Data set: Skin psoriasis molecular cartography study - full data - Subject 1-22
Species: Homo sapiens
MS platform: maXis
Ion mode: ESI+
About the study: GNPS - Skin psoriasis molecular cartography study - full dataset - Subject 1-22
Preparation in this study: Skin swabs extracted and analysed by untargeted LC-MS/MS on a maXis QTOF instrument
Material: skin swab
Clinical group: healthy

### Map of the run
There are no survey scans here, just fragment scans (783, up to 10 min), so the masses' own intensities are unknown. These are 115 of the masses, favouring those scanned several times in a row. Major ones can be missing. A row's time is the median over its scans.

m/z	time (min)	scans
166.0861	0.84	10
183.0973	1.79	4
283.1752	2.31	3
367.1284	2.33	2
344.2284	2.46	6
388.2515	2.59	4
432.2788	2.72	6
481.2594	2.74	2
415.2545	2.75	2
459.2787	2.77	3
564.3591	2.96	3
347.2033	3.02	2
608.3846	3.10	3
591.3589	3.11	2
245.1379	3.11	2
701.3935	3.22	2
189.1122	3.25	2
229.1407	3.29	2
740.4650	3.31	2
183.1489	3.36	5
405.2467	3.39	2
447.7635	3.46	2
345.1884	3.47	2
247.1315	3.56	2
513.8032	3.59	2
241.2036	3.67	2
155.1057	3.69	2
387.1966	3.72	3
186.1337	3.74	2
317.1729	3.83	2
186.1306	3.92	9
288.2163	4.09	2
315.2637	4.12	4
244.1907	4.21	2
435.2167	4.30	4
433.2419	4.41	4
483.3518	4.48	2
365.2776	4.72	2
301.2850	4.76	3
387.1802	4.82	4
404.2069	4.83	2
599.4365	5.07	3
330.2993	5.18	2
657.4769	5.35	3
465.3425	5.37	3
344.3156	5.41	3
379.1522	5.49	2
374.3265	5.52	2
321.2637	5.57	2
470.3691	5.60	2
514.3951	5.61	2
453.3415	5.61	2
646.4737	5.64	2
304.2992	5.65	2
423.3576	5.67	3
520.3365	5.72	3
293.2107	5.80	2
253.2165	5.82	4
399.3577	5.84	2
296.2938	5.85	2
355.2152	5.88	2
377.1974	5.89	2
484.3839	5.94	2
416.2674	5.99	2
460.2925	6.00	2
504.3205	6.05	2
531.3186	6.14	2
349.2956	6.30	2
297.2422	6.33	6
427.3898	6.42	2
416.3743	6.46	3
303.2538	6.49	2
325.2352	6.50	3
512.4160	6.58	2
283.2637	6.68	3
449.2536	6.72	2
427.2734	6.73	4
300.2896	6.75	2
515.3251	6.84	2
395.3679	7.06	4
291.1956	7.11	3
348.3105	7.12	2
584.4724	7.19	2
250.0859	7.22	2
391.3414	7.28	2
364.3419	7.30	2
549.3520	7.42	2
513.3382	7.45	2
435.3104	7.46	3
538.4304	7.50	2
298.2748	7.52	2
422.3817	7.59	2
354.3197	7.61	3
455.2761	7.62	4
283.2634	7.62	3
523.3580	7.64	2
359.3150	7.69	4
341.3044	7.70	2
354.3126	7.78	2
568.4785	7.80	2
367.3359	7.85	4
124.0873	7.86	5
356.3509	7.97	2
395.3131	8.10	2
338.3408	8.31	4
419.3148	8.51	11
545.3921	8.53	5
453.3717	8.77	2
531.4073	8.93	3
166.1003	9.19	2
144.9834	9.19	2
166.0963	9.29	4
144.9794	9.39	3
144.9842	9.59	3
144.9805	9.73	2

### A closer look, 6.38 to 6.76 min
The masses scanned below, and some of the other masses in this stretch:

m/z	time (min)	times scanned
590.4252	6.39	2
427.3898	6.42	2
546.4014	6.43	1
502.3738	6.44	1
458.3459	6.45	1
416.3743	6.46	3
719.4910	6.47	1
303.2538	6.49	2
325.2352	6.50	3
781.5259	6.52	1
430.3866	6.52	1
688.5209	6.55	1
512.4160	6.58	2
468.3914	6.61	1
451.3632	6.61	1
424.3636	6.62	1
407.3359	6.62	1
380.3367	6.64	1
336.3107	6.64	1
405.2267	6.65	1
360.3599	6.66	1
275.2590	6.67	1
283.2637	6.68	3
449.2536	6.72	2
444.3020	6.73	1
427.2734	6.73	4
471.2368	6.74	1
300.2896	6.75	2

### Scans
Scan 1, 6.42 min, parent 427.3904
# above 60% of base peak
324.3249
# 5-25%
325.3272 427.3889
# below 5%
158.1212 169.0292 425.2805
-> Tentative composition C25H51N2O3+. This scan alone may not settle the call. Confidence 0.89.
Candidates for C25H50N2O3 [M+H]+, with the chance of each:
0.35 carboxymethyl-dimethyl-[3-(octadecanoylamino)propyl]azanium, CCCCCCCCCCCCCCCCCC(=O)NCCC[N+](C)(C)CC(=O)[O-]
0.06 CC(C)CCCCCCCCCCCCCCC(=O)NCCC[N+](C)(C)CC(=O)[O-]
0.59 none of these
Fragment ions:
324.3249 C21H42NO+
427.3889 C25H51N2O3+ (precursor)

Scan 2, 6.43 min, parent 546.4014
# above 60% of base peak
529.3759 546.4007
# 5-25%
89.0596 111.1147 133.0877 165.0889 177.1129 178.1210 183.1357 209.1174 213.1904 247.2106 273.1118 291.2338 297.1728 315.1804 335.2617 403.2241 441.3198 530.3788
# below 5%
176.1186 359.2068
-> Tentative composition C29H56NO8+. Confidence 0.58.
Fragment ions:
209.1174 C12H17O3+
273.1118 C16H17O4+
291.2338 C19H31O2+
297.1728 C19H23NO2+•
315.1804 C16H27O6+
359.2068 C18H31O7+
441.3198 C25H45O6+
529.3759 C29H53O8+ (loss of NH3)
546.4007 C29H56NO8+ (precursor)

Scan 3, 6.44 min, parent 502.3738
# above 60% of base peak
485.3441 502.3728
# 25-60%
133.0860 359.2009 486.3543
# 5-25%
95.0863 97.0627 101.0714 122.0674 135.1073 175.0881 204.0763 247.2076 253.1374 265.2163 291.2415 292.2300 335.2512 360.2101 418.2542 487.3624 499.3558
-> Tentative composition C27H52NO7+. This scan alone may not settle the call. Confidence 0.80.
Candidates for C27H48O7 [M+NH4]+, with the chance of each:
0.28 CCCCCCCCCc1ccc(OCCOCCOCCOCCOCCOCCO)cc1
0.20 CCCCCCCCCc1ccccc1OCCOCCOCCOCCOCCOCCO
0.52 none of these
Fragment ions:
95.0863 C7H11+
265.2163 C17H29O2+
485.3441 C27H49O7+ (loss of NH3)
502.3728 C27H52NO7+ (precursor)

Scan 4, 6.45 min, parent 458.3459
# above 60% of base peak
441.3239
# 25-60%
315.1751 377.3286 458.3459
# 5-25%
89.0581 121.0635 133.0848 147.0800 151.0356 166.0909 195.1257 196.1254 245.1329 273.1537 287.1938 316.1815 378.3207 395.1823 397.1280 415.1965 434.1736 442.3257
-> Ion formula C25H48NO6+; adduct and structure open. This scan alone may not settle the call. Confidence 0.94.
Fragment ions:
121.0635 C8H9O+
147.0800 C10H11O+
195.1257 C11H17NO2+•
378.3207 C20H44NO5+ (loss of C5H4O)
441.3239 C25H45O6+ (loss of NH3)

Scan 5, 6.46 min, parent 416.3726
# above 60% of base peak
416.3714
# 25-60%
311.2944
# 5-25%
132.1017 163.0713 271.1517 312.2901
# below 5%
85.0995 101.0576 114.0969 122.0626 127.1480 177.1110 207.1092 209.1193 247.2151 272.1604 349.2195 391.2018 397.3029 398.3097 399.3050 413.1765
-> Tentative composition C24H50NO4+. Confidence 0.59. Class: Fatty Acyls.
Candidates for C24H49NO4 [M+H]+, with the chance of each:
0.15 CCCCCCCCCCCCCCCCCC(=O)OCCN(CCO)CCO
0.85 none of these
Fragment ions:
127.1480 C9H19+
132.1017 C6H14NO2+
311.2944 C20H39O2+
312.2901 C19H38NO2+
416.3714 C24H50NO4+ (precursor)

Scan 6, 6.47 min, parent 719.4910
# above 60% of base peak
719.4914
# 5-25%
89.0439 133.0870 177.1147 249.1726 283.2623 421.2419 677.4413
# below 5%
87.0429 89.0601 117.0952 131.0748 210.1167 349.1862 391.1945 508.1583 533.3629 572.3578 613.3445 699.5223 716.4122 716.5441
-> Neutral losses: C3H6 to 677.4413. Small ions: 89.0601 C4H9O2+, 87.0429 C4H7O2+.

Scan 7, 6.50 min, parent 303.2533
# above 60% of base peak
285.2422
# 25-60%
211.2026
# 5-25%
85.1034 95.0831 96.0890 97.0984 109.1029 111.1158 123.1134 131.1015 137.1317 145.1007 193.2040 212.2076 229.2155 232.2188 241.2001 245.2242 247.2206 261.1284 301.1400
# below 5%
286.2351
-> A weak lead: MG 14:0, C17H34O4, [M+H]+. This scan alone may not settle the call. Confidence 0.60.
Fragment ions:
111.1158 C8H15+
137.1317 C10H17+
145.1007 C11H13+
229.2155 C14H29O2+ (loss of C3H6O2)
232.2188 C17H28+•
285.2422 C17H33O3+ (loss of H2O)

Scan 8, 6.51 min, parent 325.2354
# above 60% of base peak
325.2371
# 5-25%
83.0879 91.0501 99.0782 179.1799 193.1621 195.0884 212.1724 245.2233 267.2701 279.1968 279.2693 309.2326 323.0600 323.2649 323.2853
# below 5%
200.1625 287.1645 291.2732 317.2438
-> Comes out with scan 7, and together they fit one molecule, C17H34O4, as [M+H]+ there and [M+Na]+ here. So this ion is probably C17H34NaO4+.

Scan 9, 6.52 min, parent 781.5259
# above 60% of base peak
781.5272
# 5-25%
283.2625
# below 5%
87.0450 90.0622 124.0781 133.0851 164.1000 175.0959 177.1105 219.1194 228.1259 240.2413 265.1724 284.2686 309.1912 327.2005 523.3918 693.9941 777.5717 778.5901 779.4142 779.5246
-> Small ions: 87.0450 C4H7O2+.

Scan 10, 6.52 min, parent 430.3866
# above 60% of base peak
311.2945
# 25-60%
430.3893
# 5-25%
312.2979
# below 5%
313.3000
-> Tentatively bis(2-hydroxyethyl)-methyl-(2-octadecanoyloxyethyl)azanium, CCCCCCCCCCCCCCCCCC(=O)OCC[N+](C)(CCO)CCO or a related isomer (C25H52NO4, [M]+). Confidence 0.62.
Fragment ions:
311.2945 C20H39O2+
430.3893 C25H52NO4+ (precursor)

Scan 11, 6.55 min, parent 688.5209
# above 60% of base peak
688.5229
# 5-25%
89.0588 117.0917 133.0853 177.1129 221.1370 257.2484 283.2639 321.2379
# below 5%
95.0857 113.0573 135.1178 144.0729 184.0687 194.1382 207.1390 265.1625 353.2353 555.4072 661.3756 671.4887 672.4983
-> Ion C34H74NO12+, likely [M+NH4]+ of C34H70O12; structure open. Confidence 0.75. Class: Organooxygen compounds.
Candidates for C34H70O12 [M+NH4]+, with the chance of each:
0.19 CCCCCCCCCCCCOCCOCCOCCOCCOCCOCCOCCOCCOCCOCCOCCO
0.12 CCCCCCCCCOCCOCCOCCOCCOCCOCCOCCOCCOCCOCCOCCOCCC
0.06 CCCCCCCOCCOCCOCCOCCOCCOCCOCCOCCOCCOCCOCCOCCCCC
0.05 CCCCCCOCCOCCOCCOCCOCCOCCOCCOCCOCCOCCOCCOCCCCCC
0.03 CCCCCCCCOCCOCCOCCOCCOCCOCCOCCOCCOCCOCCOCCOCCCC
0.55 none of these
Fragment ions:
89.0588 C4H9O2+
95.0857 C7H11+
117.0917 C6H13O2+
133.0853 C6H13O3+
135.1178 C10H15+
177.1129 C8H17O4+
194.1382 C8H20NO4+
207.1390 C13H19O2+
221.1370 C10H21O5+
257.2484 C16H33O2+
265.1625 C12H25O6+
283.2639 C18H35O2+
353.2353 C23H31NO2+•
555.4072 C28H59O10+
671.4887 C34H71O12+ (loss of NH3)
688.5229 C34H74NO12+ (precursor)

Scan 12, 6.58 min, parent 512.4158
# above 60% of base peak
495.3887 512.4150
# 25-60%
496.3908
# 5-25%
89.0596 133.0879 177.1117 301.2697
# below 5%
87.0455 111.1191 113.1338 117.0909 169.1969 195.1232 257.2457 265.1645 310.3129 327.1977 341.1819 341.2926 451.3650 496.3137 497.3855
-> Tentatively Dodecylheptaglycol, CCCCCCCCCCCCOCCOCCOCCOCCOCCOCCOCCO or a related isomer (C26H54O8, [M+NH4]+). Confidence 0.50. Class: Organooxygen compounds.
Fragment ions:
89.0596 C4H9O2+
177.1117 C8H17O4+
195.1232 C8H19O5+
257.2457 C16H33O2+
451.3650 C24H51O7+ (loss of C2H7NO)
495.3887 C26H55O8+ (loss of NH3)
512.4150 C26H58NO8+ (precursor)

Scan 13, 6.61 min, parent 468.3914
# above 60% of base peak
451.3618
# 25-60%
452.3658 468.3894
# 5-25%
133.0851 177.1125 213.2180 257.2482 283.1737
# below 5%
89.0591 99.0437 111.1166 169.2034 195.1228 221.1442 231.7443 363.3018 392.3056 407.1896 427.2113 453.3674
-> Tentatively Hexaethylene glycol monododecyl ether, CCCCCCCCCCCCOCCOCCOCCOCCOCCOCCO or a related isomer (C24H50O7, [M+NH4]+). Confidence 0.69. Class: Organooxygen compounds.
Fragment ions:
257.2482 C16H33O2+
283.1737 C12H27O7+
451.3618 C24H51O7+ (loss of NH3)
468.3894 C24H54NO7+ (precursor)

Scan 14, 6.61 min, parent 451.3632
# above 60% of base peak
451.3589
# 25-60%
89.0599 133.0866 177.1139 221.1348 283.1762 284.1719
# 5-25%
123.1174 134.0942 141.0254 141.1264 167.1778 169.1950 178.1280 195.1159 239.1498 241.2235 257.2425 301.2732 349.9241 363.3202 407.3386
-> Elutes with scan 13, and the two masses fit one molecule, C24H50O7, as [M+NH4]+ there and [M+H]+ here. So this ion is probably C24H51O7+.
Candidates for C24H50O7 [M+H]+, with the chance of each:
0.38 Hexaethylene glycol monododecyl ether, CCCCCCCCCCCCOCCOCCOCCOCCOCCOCCO
0.05 CCCCCCCCOCCOCCOCCOCCOCCOCCCCCCO
0.05 CCCCCCCCCCCCC(O)COCCOCCOCCOCCOCCO
0.04 CCCCCCCOCCOCCOCCOCCOCCOCCOCCCCC
0.48 none of these
Fragment ions:
123.1174 C9H15+
141.1264 C9H17O+
169.1950 C12H25+
239.1498 C10H23O6+
283.1762 C12H27O7+
301.2732 C18H37O3+
407.3386 C22H47O6+ (loss of C2H4O)
451.3589 C24H51O7+ (precursor)

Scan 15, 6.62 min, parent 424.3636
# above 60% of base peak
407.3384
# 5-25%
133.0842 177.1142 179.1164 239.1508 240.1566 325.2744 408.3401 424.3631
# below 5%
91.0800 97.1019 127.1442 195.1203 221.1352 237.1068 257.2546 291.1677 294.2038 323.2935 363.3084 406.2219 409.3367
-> Likely Laureth-5, CCCCCCCCCCCCOCCOCCOCCOCCOCCO or a close isomer (C22H46O6, [M+NH4]+). This scan alone may not settle the call. Confidence 0.76.
Fragment ions:
97.1019 C7H13+
325.2744 C20H37O3+
407.3384 C22H47O6+ (loss of NH3)
424.3631 C22H50NO6+ (precursor)

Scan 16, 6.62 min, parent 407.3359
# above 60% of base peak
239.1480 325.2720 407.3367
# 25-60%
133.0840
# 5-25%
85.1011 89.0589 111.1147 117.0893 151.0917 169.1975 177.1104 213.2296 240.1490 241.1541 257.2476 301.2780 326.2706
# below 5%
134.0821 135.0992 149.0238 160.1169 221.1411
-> Elutes with scan 15, and the two masses fit one molecule, C22H46O6, as [M+NH4]+ there and [M+H]+ here. The ion is then C22H47O6+.
Fragment ions:
85.1011 C6H13+
239.1480 C10H23O6+
257.2476 C16H33O2+
325.2720 C20H37O3+
407.3367 C22H47O6+ (precursor)

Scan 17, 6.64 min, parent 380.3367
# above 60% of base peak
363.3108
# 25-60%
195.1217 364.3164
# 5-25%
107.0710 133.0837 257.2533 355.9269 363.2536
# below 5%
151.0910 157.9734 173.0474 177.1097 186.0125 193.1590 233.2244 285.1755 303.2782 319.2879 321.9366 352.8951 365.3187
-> Likely 3,6,9,12-Tetraoxatetracosan-1-ol, CCCCCCCCCCCCOCCOCCOCCOCCO or a close isomer (C20H42O5, [M+NH4]+). This scan alone may not settle the call. Confidence 0.76.
Fragment ions:
107.0710 C4H11O3+
195.1217 C8H19O5+
363.3108 C20H43O5+ (loss of NH3)

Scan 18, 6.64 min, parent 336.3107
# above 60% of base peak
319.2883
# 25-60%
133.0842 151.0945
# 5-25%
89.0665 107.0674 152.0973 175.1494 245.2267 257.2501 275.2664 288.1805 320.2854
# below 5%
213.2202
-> Ion formula C18H42NO4+; adduct and structure open. This scan alone may not settle the call. Some main peaks are unassigned, so the spectrum may be mixed.

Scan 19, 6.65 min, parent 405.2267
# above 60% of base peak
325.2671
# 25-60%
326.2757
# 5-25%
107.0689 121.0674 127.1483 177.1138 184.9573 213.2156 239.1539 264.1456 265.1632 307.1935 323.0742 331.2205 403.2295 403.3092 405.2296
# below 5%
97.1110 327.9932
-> Ion formula C18H38NaO6S+; adduct and structure open. This scan alone may not settle the call. Some main peaks are unassigned, so the spectrum may be mixed.

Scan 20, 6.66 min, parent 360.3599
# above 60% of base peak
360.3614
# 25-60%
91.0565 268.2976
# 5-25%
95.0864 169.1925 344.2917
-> Likely Cetalkonium, CCCCCCCCCCCCCCCC[N+](C)(C)Cc1ccccc1 or a close isomer (C25H46N, [M]+). Confidence 0.90. Class: Benzene and substituted derivatives.
Candidates for C25H46N [M]+, with the chance of each:
0.48 Cetalkonium, CCCCCCCCCCCCCCCC[N+](C)(C)Cc1ccccc1
0.10 benzyl-ethyl-methyl-pentadecylazanium, CCCCCCCCCCCCCCC[N+](C)(CC)Cc1ccccc1
0.42 none of these
Fragment ions:
95.0864 C7H11+
268.2976 C18H38N+ (loss of C7H8)
360.3614 C25H46N+ (precursor)

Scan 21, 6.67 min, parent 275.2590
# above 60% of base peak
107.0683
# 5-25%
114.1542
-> Ion formula C16H35O3+; adduct and structure open. This scan alone may not settle the call. Some main peaks are unassigned, so the spectrum may be mixed.

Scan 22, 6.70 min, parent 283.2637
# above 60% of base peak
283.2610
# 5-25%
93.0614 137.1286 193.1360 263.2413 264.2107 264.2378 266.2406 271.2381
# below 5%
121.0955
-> Tentative composition C18H35O2+. This scan alone may not settle the call.

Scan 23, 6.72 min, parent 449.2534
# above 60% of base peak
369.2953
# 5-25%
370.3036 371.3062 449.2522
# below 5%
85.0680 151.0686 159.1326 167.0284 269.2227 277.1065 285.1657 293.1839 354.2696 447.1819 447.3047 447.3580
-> Likely 2-[2-(2-tetradecoxyethoxy)ethoxy]ethyl hydrogen sulfate, CCCCCCCCCCCCCCOCCOCCOCCOS(=O)(=O)O or a close isomer (C20H42O7S, [M+Na]+). Confidence 0.77. Class: Organic sulfuric acids and derivatives.
Fragment ions:
369.2953 C20H42NaO4+ (loss of SO3)
449.2522 C20H42NaO7S+ (precursor)

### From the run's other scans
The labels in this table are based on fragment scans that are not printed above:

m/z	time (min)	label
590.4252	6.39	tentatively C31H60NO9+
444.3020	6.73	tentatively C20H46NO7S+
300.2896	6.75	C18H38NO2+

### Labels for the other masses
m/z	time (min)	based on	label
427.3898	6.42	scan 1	tentatively C25H51N2O3+
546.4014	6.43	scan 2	tentatively C29H56NO8+
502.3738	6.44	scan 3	tentatively C27H52NO7+
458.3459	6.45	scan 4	probably C25H48NO6+
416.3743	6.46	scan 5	tentatively C24H50NO4+
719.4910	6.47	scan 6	no label
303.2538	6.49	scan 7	tentatively MG 14:0, C17H34O4 [M+H]+
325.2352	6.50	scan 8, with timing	probably [M+Na]+ of the molecule that gives 303.2538 (tentatively MG 14:0)
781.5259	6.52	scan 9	no label
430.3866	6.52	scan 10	tentatively bis(2-hydroxyethyl)-methyl-(2-octadecanoyloxyethyl)azanium or an isomer, C25H52NO4 [M]+, usually a lab contaminant
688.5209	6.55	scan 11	probably C34H70O12 [M+NH4]+
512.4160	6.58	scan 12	tentatively Dodecylheptaglycol or an isomer, C26H54O8 [M+NH4]+, usually a lab contaminant
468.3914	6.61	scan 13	tentatively Hexaethylene glycol monododecyl ether or an isomer, C24H50O7 [M+NH4]+, usually a lab contaminant
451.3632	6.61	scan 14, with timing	probably [M+H]+ of the molecule that gives 468.3914 (tentatively Hexaethylene glycol monododecyl ether or an isomer), usually a lab contaminant
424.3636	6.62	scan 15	likely Laureth-5 or an isomer, C22H46O6 [M+NH4]+, usually a lab contaminant
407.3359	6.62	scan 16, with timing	probably [M+H]+ of the molecule that gives 424.3636 (likely Laureth-5 or an isomer), usually a lab contaminant
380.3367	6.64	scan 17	likely 3,6,9,12-Tetraoxatetracosan-1-ol or an isomer, C20H42O5 [M+NH4]+, usually a lab contaminant
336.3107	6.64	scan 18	probably C18H42NO4+ (the spectrum may be mixed), in a PEG-type series, so probably a contaminant
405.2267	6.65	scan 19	probably C18H38NaO6S+ (the spectrum may be mixed)
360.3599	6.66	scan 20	likely Cetalkonium or an isomer, C25H46N [M]+, usually a lab contaminant
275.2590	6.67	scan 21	probably C16H35O3+ (the spectrum may be mixed)
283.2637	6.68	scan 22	tentatively C18H35O2+
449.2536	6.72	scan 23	likely 2-[2-(2-tetradecoxyethoxy)ethoxy]ethyl hydrogen sulfate or an isomer, C20H42O7S [M+Na]+, usually a lab contaminant
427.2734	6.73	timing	probably [M+H]+ of the molecule that gives 449.2536 (C20H42O7S), usually a lab contaminant
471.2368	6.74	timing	probably [M+2Na-H]+ of the molecule that gives 449.2536 (C20H42O7S), usually a lab contaminant

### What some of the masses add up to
- At 6.49 min, 2 masses probably come from one molecule, tentatively MG 14:0 (C17H34O4): 303.2538 [M+H]+ and 325.2352 [M+Na]+.
- At 6.61 min, 2 masses probably come from one molecule, tentatively Hexaethylene glycol monododecyl ether or an isomer (C24H50O7), usually a lab contaminant: 468.3914 [M+NH4]+ and 451.3632 [M+H]+.
- At 6.62 min, 2 masses probably come from one molecule, likely Laureth-5 or an isomer (C22H46O6), usually a lab contaminant: 424.3636 [M+NH4]+ and 407.3359 [M+H]+.
- At 6.72 min, 3 masses probably come from one molecule, likely 2-[2-(2-tetradecoxyethoxy)ethoxy]ethyl hydrogen sulfate or an isomer (C20H42O7S), usually a lab contaminant: 449.2536 [M+Na]+, 427.2734 [M+H]+ and 471.2368 [M+2Na-H]+.